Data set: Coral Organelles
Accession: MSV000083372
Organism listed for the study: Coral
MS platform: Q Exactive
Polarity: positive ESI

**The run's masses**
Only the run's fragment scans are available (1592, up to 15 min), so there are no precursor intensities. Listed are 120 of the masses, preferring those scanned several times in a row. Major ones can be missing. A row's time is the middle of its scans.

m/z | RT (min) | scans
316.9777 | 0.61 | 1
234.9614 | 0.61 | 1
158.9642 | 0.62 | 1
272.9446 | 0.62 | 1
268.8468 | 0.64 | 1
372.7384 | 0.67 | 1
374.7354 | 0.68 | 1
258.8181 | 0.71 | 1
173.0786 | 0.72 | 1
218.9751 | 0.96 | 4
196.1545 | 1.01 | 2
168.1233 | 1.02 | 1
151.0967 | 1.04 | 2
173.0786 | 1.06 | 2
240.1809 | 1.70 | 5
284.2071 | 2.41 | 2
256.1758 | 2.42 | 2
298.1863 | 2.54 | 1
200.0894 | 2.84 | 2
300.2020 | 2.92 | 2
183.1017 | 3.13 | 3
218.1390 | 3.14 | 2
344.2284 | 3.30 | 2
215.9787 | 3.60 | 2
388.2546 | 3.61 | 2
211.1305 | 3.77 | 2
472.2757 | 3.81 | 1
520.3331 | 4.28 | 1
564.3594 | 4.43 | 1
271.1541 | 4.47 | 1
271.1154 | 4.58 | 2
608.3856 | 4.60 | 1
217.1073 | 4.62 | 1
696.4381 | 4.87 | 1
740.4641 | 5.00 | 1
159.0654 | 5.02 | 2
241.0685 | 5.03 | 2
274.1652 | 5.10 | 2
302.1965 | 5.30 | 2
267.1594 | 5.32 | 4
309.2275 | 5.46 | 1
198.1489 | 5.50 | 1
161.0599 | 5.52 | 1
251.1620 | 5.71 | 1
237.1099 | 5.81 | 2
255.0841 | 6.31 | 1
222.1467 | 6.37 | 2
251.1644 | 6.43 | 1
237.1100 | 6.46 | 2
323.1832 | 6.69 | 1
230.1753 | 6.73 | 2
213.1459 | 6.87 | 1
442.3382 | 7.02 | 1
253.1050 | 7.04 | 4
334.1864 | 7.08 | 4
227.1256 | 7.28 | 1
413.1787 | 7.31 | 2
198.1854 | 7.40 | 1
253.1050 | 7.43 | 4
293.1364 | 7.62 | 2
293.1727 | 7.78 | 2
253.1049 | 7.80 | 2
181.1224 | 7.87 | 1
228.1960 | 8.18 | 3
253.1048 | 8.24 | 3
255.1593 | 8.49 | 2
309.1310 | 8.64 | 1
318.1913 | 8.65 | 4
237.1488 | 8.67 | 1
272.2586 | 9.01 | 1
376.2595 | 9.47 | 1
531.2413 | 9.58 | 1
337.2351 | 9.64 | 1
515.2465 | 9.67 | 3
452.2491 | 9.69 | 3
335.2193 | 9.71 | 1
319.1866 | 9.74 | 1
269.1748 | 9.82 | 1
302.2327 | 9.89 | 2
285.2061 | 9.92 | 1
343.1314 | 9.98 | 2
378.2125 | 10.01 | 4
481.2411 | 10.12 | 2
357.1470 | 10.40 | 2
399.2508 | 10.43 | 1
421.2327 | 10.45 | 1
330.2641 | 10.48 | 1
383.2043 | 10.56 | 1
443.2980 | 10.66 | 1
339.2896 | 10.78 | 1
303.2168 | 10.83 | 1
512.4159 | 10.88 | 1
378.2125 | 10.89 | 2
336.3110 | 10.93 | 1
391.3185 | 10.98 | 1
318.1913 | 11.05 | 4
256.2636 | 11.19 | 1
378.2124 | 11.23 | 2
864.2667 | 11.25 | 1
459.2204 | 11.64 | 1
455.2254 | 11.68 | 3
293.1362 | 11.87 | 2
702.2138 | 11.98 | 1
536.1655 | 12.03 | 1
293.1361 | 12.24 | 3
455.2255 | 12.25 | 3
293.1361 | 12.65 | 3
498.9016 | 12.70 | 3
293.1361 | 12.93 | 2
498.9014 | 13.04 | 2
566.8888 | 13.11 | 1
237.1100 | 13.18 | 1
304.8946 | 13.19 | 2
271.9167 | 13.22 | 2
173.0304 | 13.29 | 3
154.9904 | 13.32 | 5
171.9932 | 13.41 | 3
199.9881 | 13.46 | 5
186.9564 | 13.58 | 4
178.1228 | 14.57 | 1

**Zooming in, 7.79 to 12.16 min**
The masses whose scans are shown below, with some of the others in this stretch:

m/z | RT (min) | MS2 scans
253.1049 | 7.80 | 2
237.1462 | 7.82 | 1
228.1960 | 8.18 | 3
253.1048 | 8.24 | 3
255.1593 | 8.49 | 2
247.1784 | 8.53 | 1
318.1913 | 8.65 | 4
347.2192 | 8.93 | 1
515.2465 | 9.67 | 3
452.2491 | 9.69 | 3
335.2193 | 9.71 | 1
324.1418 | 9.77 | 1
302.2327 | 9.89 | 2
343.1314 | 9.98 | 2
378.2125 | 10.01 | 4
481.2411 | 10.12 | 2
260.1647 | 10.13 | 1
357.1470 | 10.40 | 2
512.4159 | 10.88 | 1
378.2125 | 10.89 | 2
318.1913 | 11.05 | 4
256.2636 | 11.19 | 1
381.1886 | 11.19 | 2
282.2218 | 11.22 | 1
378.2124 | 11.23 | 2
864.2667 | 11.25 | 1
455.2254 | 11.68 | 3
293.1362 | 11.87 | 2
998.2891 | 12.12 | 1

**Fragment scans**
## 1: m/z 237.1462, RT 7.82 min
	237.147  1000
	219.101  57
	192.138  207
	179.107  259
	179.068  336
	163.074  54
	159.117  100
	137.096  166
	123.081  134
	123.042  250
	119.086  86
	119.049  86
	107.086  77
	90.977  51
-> Best ion formula, uncertain: C12H22NaO3+. This spectrum alone may not be enough to confirm it.
Peaks:
  237.147 C12H22NaO3+ precursor
  179.068 C8H12NaO3+ (C4H10 lost)
  163.074 C8H12NaO2+ (C4H10O lost)
  159.117 C12H15+
  137.096 C9H13O+
  119.086 C9H11+
  107.086 C8H11+

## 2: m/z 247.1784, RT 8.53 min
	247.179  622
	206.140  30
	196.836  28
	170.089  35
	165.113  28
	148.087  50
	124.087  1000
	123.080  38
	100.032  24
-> Unassigned.

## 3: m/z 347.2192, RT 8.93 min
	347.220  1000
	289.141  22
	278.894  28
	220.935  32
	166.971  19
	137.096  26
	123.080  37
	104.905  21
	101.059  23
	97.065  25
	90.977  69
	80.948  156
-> Composition C19H32NaO4+; not identified further. This ion alone may not settle the call.

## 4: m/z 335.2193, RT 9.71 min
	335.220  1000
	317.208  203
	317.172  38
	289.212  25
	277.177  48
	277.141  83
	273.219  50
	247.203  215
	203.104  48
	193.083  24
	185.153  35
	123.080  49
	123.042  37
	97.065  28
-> Best ion formula, uncertain: C18H32NaO4+.
Peaks:
  335.220 C18H32NaO4+ precursor
  317.208 C18H30NaO3+ (H2O lost)
  277.177 C15H26NaO3+ (C3H6O lost)
  277.141 C14H22NaO4+ (C4H10 lost)
  273.219 C17H30NaO+ (CH2O3 lost)
  247.203 C15H28NaO+ (C3H4O3 lost)
  203.104 C11H16NaO2+
  193.083 C9H14NaO3+
  185.153 C11H21O2+
  97.065 C6H9O+

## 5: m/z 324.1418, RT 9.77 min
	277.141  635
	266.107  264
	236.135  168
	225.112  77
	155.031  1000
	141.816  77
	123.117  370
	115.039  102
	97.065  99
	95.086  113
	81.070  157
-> Small ions: 123.117 C9H15+, 115.039 C5H7O3+, 97.065 C6H9O+, 95.086 C7H11+, 81.070 C6H9+. Ranked ion formulas (unconfirmed): C14H23NNaO6+ 0.23.

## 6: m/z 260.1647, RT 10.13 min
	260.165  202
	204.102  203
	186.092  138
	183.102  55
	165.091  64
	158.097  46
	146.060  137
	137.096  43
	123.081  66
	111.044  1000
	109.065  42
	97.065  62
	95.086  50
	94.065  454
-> C16H22NO2+; most likely C16H21NO2 as [M+H]+. No structure assigned.
Peaks:
  260.165 C16H22NO2+ precursor
  204.102 C12H14NO2+ (C4H8 lost)
  186.092 C12H12NO+ (C4H10O lost)
  165.091 C10H13O2+ (C6H9N lost)
  158.097 C11H12N+
  146.060 C9H8NO+
  137.096 C9H13O+
  111.044 C6H7O2+
  109.065 C7H9O+
  97.065 C6H9O+
  95.086 C7H11+
  94.065 C6H8N+

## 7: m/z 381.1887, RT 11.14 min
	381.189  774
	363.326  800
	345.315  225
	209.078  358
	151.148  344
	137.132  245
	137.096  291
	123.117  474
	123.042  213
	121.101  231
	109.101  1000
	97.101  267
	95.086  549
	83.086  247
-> C18H30NaO7+; most likely C18H30O7 as [M+Na]+. No structure assigned.
Peaks:
  381.189 C18H30NaO7+ precursor
  209.078 C9H14NaO4+
  151.148 C11H19+
  137.132 C10H17+
  137.096 C9H13O+
  123.117 C9H15+
  121.101 C9H13+
  109.101 C8H13+
  97.101 C7H13+
  95.086 C7H11+
  83.086 C6H11+

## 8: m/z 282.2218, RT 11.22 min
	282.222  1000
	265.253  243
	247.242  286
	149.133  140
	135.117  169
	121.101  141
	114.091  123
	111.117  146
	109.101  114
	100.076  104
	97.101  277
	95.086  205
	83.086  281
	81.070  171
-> Best ion formula, uncertain: C20H28N+. This spectrum alone may not be enough to confirm it.
Peaks:
  282.222 C20H28N+ precursor
  149.133 C11H17+
  135.117 C10H15+
  121.101 C9H13+
  111.117 C8H15+
  109.101 C8H13+
  97.101 C7H13+
  95.086 C7H11+
  83.086 C6H11+
  81.070 C6H9+
Possible structures for C20H27N [M+H]+ (probability):
  N-phenyl-4-(2,4,4-trimethylpentan-2-yl)aniline, CC(C)(C)CC(C)(C)c1ccc(Nc2ccccc2)cc1, p=10%
  4-(2-methylheptan-2-yl)-N-phenylaniline, CCCCCC(C)(C)c1ccc(Nc2ccccc2)cc1, p=3%
  none of these, p=87%

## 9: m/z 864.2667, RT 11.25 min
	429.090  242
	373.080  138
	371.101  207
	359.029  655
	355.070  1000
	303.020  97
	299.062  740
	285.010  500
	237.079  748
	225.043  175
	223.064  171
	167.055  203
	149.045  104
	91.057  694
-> Reads as siloxane background ion.

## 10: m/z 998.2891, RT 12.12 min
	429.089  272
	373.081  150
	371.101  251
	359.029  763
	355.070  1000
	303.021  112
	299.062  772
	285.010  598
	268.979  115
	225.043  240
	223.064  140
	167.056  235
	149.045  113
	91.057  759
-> Reads as siloxane background ion.

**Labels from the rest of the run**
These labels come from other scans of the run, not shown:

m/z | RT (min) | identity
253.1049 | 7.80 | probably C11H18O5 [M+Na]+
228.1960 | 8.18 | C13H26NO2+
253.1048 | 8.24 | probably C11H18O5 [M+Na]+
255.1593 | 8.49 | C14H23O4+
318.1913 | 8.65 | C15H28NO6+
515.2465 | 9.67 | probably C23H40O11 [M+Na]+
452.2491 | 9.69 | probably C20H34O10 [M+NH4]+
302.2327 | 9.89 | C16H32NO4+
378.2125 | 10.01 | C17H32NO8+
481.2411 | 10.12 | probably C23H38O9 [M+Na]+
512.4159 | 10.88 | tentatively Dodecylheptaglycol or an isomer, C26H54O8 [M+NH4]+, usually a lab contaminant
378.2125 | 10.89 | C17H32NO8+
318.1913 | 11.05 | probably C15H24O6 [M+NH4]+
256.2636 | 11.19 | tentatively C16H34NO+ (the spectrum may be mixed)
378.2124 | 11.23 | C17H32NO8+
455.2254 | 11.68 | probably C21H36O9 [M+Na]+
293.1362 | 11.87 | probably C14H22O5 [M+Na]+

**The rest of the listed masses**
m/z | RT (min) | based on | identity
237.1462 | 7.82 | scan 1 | tentatively C12H22NaO3+
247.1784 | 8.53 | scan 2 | not assigned
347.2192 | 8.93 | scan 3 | probably C19H32NaO4+
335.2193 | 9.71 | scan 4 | tentatively C18H32NaO4+
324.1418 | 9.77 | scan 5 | not assigned
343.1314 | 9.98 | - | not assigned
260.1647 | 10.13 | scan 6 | probably C16H21NO2 [M+H]+
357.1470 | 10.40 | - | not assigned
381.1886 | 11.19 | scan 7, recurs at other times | probably C18H30O7 [M+Na]+ (perhaps background, or a peak's tail)
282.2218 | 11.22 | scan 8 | tentatively C20H28N+
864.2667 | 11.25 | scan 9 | probably a siloxane background ion
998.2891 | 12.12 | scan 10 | probably a siloxane background ion